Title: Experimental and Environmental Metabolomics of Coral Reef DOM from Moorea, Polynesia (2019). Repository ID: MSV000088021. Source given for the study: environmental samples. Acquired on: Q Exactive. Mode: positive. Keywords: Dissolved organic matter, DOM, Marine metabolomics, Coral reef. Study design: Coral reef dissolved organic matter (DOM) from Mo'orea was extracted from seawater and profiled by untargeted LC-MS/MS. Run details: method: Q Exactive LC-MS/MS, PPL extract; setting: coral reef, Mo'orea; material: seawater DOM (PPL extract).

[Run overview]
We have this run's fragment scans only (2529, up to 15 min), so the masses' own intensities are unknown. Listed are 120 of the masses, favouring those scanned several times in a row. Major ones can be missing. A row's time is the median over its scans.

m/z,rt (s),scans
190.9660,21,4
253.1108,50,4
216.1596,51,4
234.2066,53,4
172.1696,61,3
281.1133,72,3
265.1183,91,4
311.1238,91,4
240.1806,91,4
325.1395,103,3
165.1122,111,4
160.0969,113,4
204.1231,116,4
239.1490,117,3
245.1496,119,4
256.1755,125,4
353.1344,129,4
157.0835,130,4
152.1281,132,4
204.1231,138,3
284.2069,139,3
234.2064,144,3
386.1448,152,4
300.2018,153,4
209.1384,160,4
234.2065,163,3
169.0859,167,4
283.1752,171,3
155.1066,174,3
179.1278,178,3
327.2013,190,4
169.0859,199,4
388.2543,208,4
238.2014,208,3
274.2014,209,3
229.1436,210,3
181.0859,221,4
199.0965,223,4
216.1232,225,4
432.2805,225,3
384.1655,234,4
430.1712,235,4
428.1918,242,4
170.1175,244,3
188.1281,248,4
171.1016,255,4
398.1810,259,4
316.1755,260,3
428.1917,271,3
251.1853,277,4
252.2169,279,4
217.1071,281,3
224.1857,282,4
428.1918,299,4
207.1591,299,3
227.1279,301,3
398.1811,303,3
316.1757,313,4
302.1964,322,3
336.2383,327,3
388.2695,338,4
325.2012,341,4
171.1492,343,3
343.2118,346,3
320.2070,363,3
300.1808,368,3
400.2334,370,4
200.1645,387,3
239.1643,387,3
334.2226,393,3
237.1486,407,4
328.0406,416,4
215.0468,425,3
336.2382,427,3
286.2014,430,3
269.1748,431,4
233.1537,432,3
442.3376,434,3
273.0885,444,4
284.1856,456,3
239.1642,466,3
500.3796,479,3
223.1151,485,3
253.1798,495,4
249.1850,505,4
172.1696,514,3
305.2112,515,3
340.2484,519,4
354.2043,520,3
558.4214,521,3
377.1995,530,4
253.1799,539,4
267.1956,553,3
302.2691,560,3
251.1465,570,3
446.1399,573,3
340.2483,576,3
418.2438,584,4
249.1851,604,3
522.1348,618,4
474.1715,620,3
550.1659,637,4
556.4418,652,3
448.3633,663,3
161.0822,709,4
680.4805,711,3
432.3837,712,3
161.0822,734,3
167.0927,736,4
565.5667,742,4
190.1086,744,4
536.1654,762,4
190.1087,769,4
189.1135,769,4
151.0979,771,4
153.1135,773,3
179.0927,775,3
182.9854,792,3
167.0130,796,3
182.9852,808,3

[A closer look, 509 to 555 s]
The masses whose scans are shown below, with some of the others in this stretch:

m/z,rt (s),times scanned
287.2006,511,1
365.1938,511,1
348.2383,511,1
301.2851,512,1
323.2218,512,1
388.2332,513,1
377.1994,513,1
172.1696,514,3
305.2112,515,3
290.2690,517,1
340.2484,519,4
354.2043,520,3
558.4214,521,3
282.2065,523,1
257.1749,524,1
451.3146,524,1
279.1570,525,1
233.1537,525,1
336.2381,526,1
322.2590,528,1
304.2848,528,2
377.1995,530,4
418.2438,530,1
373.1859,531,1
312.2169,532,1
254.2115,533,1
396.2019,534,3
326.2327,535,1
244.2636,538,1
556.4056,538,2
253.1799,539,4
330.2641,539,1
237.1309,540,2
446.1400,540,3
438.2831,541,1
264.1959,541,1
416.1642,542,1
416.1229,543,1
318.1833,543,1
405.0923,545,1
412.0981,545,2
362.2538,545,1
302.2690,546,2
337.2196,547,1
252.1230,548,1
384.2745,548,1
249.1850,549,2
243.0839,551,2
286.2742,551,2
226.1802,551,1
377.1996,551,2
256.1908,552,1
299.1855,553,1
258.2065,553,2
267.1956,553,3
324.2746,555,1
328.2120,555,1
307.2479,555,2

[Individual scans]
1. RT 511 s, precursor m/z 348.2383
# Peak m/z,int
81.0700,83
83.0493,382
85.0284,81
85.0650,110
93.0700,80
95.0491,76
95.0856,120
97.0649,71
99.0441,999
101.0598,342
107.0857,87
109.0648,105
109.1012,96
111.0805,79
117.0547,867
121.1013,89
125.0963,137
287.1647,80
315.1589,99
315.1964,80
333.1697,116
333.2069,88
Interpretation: Best ion formula, uncertain: C17H34NO6+.
Peak assignments: 81.0700 C6H9+; 83.0493 C5H7O+; 85.0284 C4H5O2+; 85.0650 C5H9O+; 93.0700 C7H9+; 95.0491 C6H7O+; 95.0856 C7H11+; 97.0649 C6H9O+; 99.0441 C5H7O2+; 101.0598 C5H9O2+; 107.0857 C8H11+; 109.0648 C7H9O+; 109.1012 C8H13+; 111.0805 C7H11O+; 117.0547 C5H9O3+; 125.0963 C8H13O+

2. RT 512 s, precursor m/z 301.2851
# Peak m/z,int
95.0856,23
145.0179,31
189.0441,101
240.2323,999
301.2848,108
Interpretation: Tentatively lauramidopropyl dimethylamine oxide, CCCCCCCCCCCC(=O)NCCC[N+](C)(C)[O-] or a related isomer (C17H36N2O2, [M+H]+).
Peak assignments: 240.2323 C15H30NO+ (loss of C2H7NO); 301.2848 C17H37N2O2+ precursor

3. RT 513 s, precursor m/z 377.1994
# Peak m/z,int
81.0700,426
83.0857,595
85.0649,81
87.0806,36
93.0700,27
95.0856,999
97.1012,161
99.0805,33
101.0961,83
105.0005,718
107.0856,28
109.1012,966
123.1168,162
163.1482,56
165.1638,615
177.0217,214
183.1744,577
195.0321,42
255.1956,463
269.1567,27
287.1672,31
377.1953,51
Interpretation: By mass alone: 165.1638 C12H21+, 163.1482 C12H19+, 123.1168 C9H15+, 109.1012 C8H13+, 101.0961 C6H13O+, 97.1012 C7H13+, 95.0856 C7H11+, 85.0649 C5H9O+, 83.0857 C6H11+, 81.0700 C6H9+. Ranked ion formulas (unconfirmed): C18H33O6S+ 0.42.

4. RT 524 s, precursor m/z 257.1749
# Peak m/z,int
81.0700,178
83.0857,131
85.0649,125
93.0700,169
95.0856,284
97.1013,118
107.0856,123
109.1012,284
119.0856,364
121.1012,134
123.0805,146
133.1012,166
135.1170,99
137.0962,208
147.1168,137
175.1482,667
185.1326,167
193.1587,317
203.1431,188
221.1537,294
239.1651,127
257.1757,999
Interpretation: Tentatively the lipid FA 14:2;O2 (C14H24O4, [M+H]+).
Peak assignments: 81.0700 C6H9+ (loss of C8H16O4); 83.0857 C6H11+ (loss of C8H14O4); 85.0649 C5H9O+ (loss of C9H16O3); 93.0700 C7H9+ (loss of C7H16O4); 95.0856 C7H11+ (loss of C7H14O4); 97.1013 C7H13+ (loss of C7H12O4); 107.0856 C8H11+ (loss of C6H14O4); 109.1012 C8H13+ (loss of C6H12O4); 119.0856 C9H11+; 123.0805 C8H11O+ (loss of C6H14O3); 133.1012 C10H13+; 135.1170 C10H15+ (loss of C4H10O4); 137.0962 C9H13O+ (loss of C5H12O3); 147.1168 C11H15+; 175.1482 C13H19+; 185.1326 C14H17+; 193.1587 C13H21O+ (loss of CH2O2 + H2O); 203.1431 C14H19O+ (loss of 3 H2O); 221.1537 C14H21O2+ (loss of 2 H2O); 239.1651 C14H23O3+ (loss of H2O); 257.1757 C14H25O4+ precursor

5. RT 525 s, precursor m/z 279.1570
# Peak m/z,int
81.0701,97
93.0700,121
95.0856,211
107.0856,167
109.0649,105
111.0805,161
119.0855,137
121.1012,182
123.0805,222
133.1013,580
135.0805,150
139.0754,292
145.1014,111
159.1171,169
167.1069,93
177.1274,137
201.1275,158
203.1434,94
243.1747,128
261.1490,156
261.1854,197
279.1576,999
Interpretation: Elutes with scan 4, and the two masses fit one molecule, C14H24O4, as [M+H]+ there and [M+Na]+ here. So this ion is probably C14H24NaO4+.
Peak assignments: 81.0701 C6H9+ (loss of C8H15NaO4); 93.0700 C7H9+ (loss of C7H15NaO4); 95.0856 C7H11+ (loss of C7H13NaO4); 107.0856 C8H11+ (loss of C6H13NaO4); 109.0649 C7H9O+ (loss of C7H15NaO3); 111.0805 C7H11O+ (loss of C7H13NaO3); 119.0855 C9H11+; 123.0805 C8H11O+ (loss of C6H13NaO3); 133.1013 C10H13+; 135.0805 C9H11O+; 139.0754 C8H11O2+ (loss of C6H13NaO2); 145.1014 C11H13+; 159.1171 C12H15+; 167.1069 C10H15O2+ (loss of C4H9NaO2); 177.1274 C12H17O+; 201.1275 C14H17O+; 203.1434 C14H19O+; 279.1576 C14H24NaO4+ precursor

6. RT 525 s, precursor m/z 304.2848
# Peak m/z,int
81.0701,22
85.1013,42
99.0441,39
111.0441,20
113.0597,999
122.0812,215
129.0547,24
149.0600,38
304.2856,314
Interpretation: Best ion formula, uncertain: C17H38NO3+.
Peak assignments: 85.1013 C6H13+; 113.0597 C6H9O2+; 122.0812 C4H12NO3+ (loss of C13H26); 304.2856 C17H38NO3+ precursor
Candidates for C17H37NO3 [M+H]+, with the chance of each: N,N-bis(2-hydroxyethyl)tridecan-1-amine oxide, CCCCCCCCCCCCC[N+]([O-])(CCO)CCO (0.44); other (0.56)

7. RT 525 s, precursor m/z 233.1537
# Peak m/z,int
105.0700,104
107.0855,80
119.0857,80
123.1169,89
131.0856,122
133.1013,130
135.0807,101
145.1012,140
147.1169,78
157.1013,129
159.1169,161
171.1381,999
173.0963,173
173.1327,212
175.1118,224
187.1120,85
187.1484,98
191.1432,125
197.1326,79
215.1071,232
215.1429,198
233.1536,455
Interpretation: The ion is C15H21O2+.
Peak assignments: 105.0700 C8H9+ (loss of C7H12O2); 107.0855 C8H11+ (loss of C7H10O2); 119.0857 C9H11+ (loss of C6H10O2); 123.1169 C9H15+ (loss of C6H6O2); 131.0856 C10H11+ (loss of C5H10O2); 133.1013 C10H13+ (loss of C5H8O2); 135.0807 C9H11O+ (loss of C6H10O); 145.1012 C11H13+ (loss of C4H8O2); 147.1169 C11H15+ (loss of C4H6O2); 157.1013 C12H13+ (loss of C3H8O2); 159.1169 C12H15+ (loss of C3H6O2); 173.0963 C12H13O+ (loss of C3H8O); 173.1327 C13H17+ (loss of C2H4O2); 175.1118 C12H15O+ (loss of C3H6O); 187.1120 C13H15O+ (loss of C2H6O); 187.1484 C14H19+ (loss of CH2O2); 191.1432 C13H19O+ (loss of C2H2O); 197.1326 C15H17+ (loss of 2 H2O); 215.1429 C15H19O+ (loss of H2O); 233.1536 C15H21O2+ precursor

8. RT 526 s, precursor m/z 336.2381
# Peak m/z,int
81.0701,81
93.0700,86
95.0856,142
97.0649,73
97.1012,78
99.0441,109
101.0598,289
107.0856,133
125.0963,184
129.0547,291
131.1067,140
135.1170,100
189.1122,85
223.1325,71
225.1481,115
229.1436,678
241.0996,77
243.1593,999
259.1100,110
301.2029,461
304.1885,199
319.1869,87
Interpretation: Likely formula C16H30O6 ([M+NH4]+, ion C16H34NO6+).
Peak assignments: 81.0701 C6H9+; 93.0700 C7H9+; 95.0856 C7H11+; 97.0649 C6H9O+; 97.1012 C7H13+; 99.0441 C5H7O2+; 101.0598 C5H9O2+; 107.0856 C8H11+; 125.0963 C8H13O+; 129.0547 C6H9O3+; 131.1067 C7H15O2+; 135.1170 C10H15+; 189.1122 C9H17O4+ (loss of C7H17NO2); 223.1325 C13H19O3+; 225.1481 C13H21O3+; 243.1593 C13H23O4+

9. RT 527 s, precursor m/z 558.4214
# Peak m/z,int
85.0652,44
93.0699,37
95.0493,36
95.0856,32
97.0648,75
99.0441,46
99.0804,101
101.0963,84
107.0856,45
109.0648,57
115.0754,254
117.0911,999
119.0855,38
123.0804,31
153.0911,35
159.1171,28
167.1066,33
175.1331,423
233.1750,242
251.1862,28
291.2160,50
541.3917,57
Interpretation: Likely PPG (9), CC(O)COC(C)COC(C)COC(C)COC(C)COC(C)COC(C)COC(C)COC(C)CO (C27H56O10, [M+NH4]+).
Peak assignments: 85.0652 C5H9O+; 97.0648 C6H9O+; 99.0441 C5H7O2+; 99.0804 C6H11O+; 101.0963 C6H13O+; 107.0856 C8H11+; 109.0648 C7H9O+; 115.0754 C6H11O2+; 117.0911 C6H13O2+; 175.1331 C9H19O3+; 233.1750 C12H25O4+; 291.2160 C15H31O5+
Candidates for C27H56O10 [M+NH4]+, with the chance of each: PPG (9), CC(O)COC(C)COC(C)COC(C)COC(C)COC(C)COC(C)COC(C)COC(C)CO (0.81); other (0.19)

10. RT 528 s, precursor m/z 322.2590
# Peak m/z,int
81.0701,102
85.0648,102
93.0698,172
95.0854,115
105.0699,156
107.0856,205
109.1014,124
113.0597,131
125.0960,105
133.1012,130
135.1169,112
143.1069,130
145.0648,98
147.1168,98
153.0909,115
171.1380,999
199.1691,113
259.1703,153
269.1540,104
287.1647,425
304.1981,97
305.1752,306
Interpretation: Likely formula C16H32O5 ([M+NH4]+, ion C16H36NO5+). A better scan would help confirm this.
Peak assignments: 81.0701 C6H9+; 85.0648 C5H9O+; 93.0698 C7H9+; 95.0854 C7H11+; 105.0699 C8H9+; 107.0856 C8H11+; 109.1014 C8H13+; 113.0597 C6H9O2+; 125.0960 C8H13O+; 133.1012 C10H13+; 135.1169 C10H15+; 143.1069 C8H15O2+; 147.1168 C11H15+; 153.0909 C9H13O2+; 171.1380 C10H19O2+

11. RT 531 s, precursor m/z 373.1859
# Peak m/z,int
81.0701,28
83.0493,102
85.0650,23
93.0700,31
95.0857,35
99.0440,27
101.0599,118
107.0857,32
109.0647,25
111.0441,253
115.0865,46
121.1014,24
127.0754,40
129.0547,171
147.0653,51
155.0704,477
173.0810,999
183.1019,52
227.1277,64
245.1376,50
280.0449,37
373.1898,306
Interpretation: Likely formula C18H28O8 ([M+H]+, ion C18H29O8+).
Peak assignments: 83.0493 C5H7O+; 101.0599 C5H9O2+; 111.0441 C6H7O2+; 127.0754 C7H11O2+; 129.0547 C6H9O3+; 147.0653 C6H11O4+; 155.0704 C8H11O3+; 173.0810 C8H13O4+; 183.1019 C10H15O3+ (loss of C8H14O5); 227.1277 C12H19O4+ (loss of C6H10O4); 245.1376 C12H21O5+ (loss of C6H8O3); 373.1898 C18H29O8+ precursor
Candidates for C18H28O8 [M+H]+, with the chance of each: O=C1CCCCC(=O)OCCOC(=O)CCCCC(=O)OCCCCO1 (in silico) (0.12); O=C1CCCCC(=O)OCCCCOC(=O)CCC(=O)OCCCCO1 (in silico) (0.03); other (0.85)

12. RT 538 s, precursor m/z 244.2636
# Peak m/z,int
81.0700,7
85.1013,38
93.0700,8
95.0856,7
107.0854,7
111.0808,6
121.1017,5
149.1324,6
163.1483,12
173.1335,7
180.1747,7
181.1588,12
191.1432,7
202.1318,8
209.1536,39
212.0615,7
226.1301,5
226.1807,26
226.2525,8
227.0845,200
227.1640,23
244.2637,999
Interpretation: By mass alone: 85.1013 C6H13+.

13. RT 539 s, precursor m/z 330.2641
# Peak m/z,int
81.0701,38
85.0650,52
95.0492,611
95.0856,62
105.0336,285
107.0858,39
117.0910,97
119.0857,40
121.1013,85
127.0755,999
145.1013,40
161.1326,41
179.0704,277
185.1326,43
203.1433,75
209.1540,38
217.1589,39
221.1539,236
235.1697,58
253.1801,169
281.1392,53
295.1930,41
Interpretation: Likely formula C18H32O4 ([M+NH4]+, ion C18H36NO4+).
Peak assignments: 85.0650 C5H9O+; 95.0492 C6H7O+; 95.0856 C7H11+; 105.0336 C7H5O+; 117.0910 C6H13O2+; 119.0857 C9H11+; 127.0755 C7H11O2+; 161.1326 C12H17+; 235.1697 C15H23O2+; 253.1801 C15H25O3+

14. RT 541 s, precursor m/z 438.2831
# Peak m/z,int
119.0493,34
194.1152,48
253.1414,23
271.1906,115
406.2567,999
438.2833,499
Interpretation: Best ion formula, uncertain: C22H41NNaO6+.
Peak assignments: 194.1152 C9H17NNaO2+; 271.1906 C15H27O4+ (loss of C7H14NNaO2); 406.2567 C21H37NNaO5+ (loss of CH4O); 438.2833 C22H41NNaO6+ precursor

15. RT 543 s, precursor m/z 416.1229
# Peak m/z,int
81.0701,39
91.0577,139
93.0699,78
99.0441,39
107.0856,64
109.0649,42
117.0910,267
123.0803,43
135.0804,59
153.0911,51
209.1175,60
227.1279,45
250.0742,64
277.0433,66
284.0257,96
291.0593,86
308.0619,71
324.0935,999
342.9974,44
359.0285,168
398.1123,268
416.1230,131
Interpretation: Losses from the precursor: H2O to 398.1123. By mass alone: 153.0911 C9H13O2+, 135.0804 C9H11O+, 117.0910 C6H13O2+, 107.0856 C8H11+, 93.0699 C7H9+.

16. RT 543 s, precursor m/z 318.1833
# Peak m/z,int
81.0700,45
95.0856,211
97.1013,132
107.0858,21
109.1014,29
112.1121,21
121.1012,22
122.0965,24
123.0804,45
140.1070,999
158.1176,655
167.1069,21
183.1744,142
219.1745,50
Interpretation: By mass alone: 158.1176 C8H16NO2+, 140.1070 C8H14NO+, 97.1013 C7H13+, 95.0856 C7H11+.

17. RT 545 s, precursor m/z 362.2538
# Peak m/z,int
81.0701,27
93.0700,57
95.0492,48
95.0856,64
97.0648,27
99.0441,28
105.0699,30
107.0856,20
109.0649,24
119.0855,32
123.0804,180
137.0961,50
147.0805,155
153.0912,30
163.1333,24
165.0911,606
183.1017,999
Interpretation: Likely formula C18H32O6 ([M+NH4]+, ion C18H36NO6+).
Peak assignments: 93.0700 C7H9+; 95.0492 C6H7O+; 95.0856 C7H11+; 123.0804 C8H11O+; 137.0961 C9H13O+; 147.0805 C10H11O+; 165.0911 C10H13O2+; 183.1017 C10H15O3+

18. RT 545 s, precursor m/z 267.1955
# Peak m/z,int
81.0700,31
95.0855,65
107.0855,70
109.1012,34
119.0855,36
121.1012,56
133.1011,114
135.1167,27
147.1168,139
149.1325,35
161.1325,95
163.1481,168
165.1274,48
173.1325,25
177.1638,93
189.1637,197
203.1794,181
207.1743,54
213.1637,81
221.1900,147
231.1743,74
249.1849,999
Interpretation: Level 3: related to the [M+H-H2O]+ ion of 12,15-dihydroxy-7-methyl-8-oxabicyclo[11.3.0]hexadeca-2,10-dien-9-one, CC1CCCC=CC2CC(O)CC2C(O)C=CC(=O)O1, with +H4 (+4.0313 Da). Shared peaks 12, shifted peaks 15. Ion formula C16H27O3+. Probably four more hydrogens; the site is not known. The link is tentative.
Peak assignments: 81.0700 C6H9+ (loss of C10H18O3); 95.0855 C7H11+ (loss of C9H16O3); 107.0855 C8H11+ (loss of C8H16O3); 109.1012 C8H13+ (loss of C8H14O3); 119.0855 C9H11+ (loss of C7H16O3); 133.1011 C10H13+ (loss of C6H14O3); 135.1167 C10H15+ (loss of C6H12O3); 147.1168 C11H15+ (loss of C5H12O3); 149.1325 C11H17+ (loss of C5H10O3); 161.1325 C12H17+ (loss of C4H10O3); 163.1481 C12H19+ (loss of C4H8O3); 173.1325 C13H17+; 177.1638 C13H21+ (loss of C3H6O3); 189.1637 C14H21+ (loss of C2H6O3); 203.1794 C15H23+ (loss of CH2O2 + H2O); 207.1743 C14H23O+ (loss of C2H4O2); 213.1637 C16H21+ (loss of 3 H2O); 221.1900 C15H25O+ (loss of CH2O2); 231.1743 C16H23O+ (loss of 2 H2O); 249.1849 C16H25O2+ (loss of H2O)

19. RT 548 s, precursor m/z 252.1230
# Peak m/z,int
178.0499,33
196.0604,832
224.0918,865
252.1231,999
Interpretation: The ion is C13H18NO4+. Class: Pyridines and derivatives.
Peak assignments: 196.0604 C9H10NO4+ (loss of C4H8); 224.0918 C11H14NO4+ (loss of C2H4); 252.1231 C13H18NO4+ precursor

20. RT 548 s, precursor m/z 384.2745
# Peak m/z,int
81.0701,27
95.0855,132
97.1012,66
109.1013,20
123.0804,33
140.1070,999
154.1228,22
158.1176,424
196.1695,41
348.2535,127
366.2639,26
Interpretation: Likely formula C21H37NO5 ([M+H]+, ion C21H38NO5+).
Peak assignments: 95.0855 C7H11+; 97.1012 C7H13+; 140.1070 C8H14NO+; 158.1176 C8H16NO2+; 196.1695 C12H22NO+ (loss of C9H16O4); 348.2535 C21H34NO3+ (loss of 2 H2O)
Candidates for C21H37NO5 [M+H]+, with the chance of each: O=C(O)CCCCCCCCCCCC(=O)NCC1CCC(C(=O)O)CC1 (in silico) (0.12); other (0.88)

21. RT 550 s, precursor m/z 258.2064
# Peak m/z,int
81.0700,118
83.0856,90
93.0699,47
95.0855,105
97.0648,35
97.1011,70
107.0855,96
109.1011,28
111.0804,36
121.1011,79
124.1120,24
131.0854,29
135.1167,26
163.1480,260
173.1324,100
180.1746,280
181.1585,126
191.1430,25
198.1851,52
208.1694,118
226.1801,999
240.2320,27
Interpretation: The ion is C14H28NO3+.
Peak assignments: 81.0700 C6H9+ (loss of C8H19NO3); 83.0856 C6H11+ (loss of C8H17NO3); 93.0699 C7H9+; 95.0855 C7H11+ (loss of C7H17NO3); 97.1011 C7H13+ (loss of C7H15NO3); 107.0855 C8H11+; 163.1480 C12H19+; 173.1324 C13H17+; 180.1746 C12H22N+ (loss of C2H6O3); 181.1585 C12H21O+ (loss of C2H7NO2); 198.1851 C12H24NO+ (loss of C2H4O2); 208.1694 C13H22NO+; 226.1801 C13H24NO2+ (loss of CH4O)

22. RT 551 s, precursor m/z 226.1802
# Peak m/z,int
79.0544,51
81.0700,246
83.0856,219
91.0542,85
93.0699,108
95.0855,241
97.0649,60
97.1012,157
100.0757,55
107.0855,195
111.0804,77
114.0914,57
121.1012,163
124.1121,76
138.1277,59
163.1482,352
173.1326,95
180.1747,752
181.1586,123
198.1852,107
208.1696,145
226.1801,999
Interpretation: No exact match. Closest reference: Brassylic acid, O=C(O)CCCCCCCCCCCC(=O)O ([M+H-H2O]+ 227.1642), shifted by -0.9840 (+HN -O). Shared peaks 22, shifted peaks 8. Ion formula C13H24NO2+. Reads as O replaced by NH (such as acid to amide). The formula is firmer than the structure.
Peak assignments: 79.0544 C6H7+ (loss of C7H17NO2); 81.0700 C6H9+ (loss of C7H15NO2); 83.0856 C6H11+ (loss of C7H13NO2); 91.0542 C7H7+; 93.0699 C7H9+ (loss of C6H15NO2); 95.0855 C7H11+ (loss of C6H13NO2); 97.0649 C6H9O+ (loss of C7H15NO); 97.1012 C7H13+ (loss of C6H11NO2); 100.0757 C5H10NO+ (loss of C8H14O); 107.0855 C8H11+ (loss of C5H13NO2); 111.0804 C7H11O+ (loss of C6H13NO); 114.0914 C6H12NO+ (loss of C7H12O); 124.1121 C8H14N+ (loss of C5H10O2); 138.1277 C9H16N+ (loss of C4H8O2); 163.1482 C12H19+ (loss of CH5NO2); 173.1326 C13H17+ (loss of 2 H2O + NH3); 180.1747 C12H22N+ (loss of CH2O2); 181.1586 C12H21O+ (loss of CH3NO); 208.1696 C13H22NO+ (loss of H2O); 226.1801 C13H24NO2+ precursor

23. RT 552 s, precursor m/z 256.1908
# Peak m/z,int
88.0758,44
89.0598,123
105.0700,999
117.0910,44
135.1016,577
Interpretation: The ion is C14H26NO3+. Class: Benzene and substituted derivatives.
Peak assignments: 105.0700 C8H9+; 117.0910 C6H13O2+ (loss of C8H13NO); 135.1016 C6H15O3+ (loss of C8H11N)

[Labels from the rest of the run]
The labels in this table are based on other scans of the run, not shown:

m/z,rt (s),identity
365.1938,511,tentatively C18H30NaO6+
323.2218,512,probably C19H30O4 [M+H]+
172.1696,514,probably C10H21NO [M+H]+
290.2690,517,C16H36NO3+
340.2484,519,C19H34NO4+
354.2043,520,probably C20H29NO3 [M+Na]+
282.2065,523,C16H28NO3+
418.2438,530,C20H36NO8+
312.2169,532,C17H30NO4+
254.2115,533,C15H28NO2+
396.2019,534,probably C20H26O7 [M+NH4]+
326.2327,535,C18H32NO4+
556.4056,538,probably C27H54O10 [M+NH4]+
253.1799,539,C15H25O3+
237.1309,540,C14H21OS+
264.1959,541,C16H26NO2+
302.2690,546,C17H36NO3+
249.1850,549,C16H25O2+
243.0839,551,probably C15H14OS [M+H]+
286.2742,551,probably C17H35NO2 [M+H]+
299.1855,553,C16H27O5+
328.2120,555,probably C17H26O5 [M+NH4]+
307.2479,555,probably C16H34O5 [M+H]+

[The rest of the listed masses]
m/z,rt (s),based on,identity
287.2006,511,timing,probably [M+H-2H2O]+ of the molecule that gives 323.2218 (C19H30O4)
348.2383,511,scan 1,tentatively C17H34NO6+
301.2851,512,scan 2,"tentatively lauramidopropyl dimethylamine oxide or an isomer, C17H36N2O2 [M+H]+, usually a lab contaminant"
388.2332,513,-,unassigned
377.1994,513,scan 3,unassigned
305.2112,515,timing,probably [M+H-H2O]+ of the molecule that gives 323.2218 (C19H30O4)
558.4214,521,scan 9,"likely PPG (9), C27H56O10 [M+NH4]+, usually a lab contaminant"
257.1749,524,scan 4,"tentatively FA 14:2;O2, C14H24O4 [M+H]+"
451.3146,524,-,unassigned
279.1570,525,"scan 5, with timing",probably [M+Na]+ of the molecule that gives 257.1749 (tentatively FA 14:2;O2)
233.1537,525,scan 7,C15H21O2+
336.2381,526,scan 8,probably C16H30O6 [M+NH4]+
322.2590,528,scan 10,probably C16H32O5 [M+NH4]+
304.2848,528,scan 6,tentatively C17H38NO3+
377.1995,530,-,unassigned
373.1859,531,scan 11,probably C18H28O8 [M+H]+
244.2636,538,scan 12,unassigned
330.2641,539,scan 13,probably C18H32O4 [M+NH4]+
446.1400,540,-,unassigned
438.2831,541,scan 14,tentatively C22H41NNaO6+
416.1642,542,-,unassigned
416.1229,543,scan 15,unassigned
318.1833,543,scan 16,unassigned
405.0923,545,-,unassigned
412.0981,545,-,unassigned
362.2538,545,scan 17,probably C18H32O6 [M+NH4]+
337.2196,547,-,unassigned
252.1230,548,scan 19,C13H18NO4+
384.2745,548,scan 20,probably C21H37NO5 [M+H]+
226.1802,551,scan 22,C13H24NO2+
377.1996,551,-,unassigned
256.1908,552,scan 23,C14H26NO3+
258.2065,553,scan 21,C14H28NO3+
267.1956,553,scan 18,C16H27O3+
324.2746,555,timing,probably [M+NH4]+ of the molecule that gives 307.2479 (C16H34O5)

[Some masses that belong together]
- At 512 s, 3 masses probably come from one molecule, C19H30O4: 323.2218 [M+H]+, 305.2112 [M+H-H2O]+ and 287.2006 [M+H-2H2O]+.
- At 524 s, 2 masses probably come from one molecule, tentatively FA 14:2;O2 (C14H24O4): 257.1749 [M+H]+ and 279.1570 [M+Na]+.
- At 555 s, 2 masses probably come from one molecule, C16H34O5: 307.2479 [M+H]+ and 324.2746 [M+NH4]+.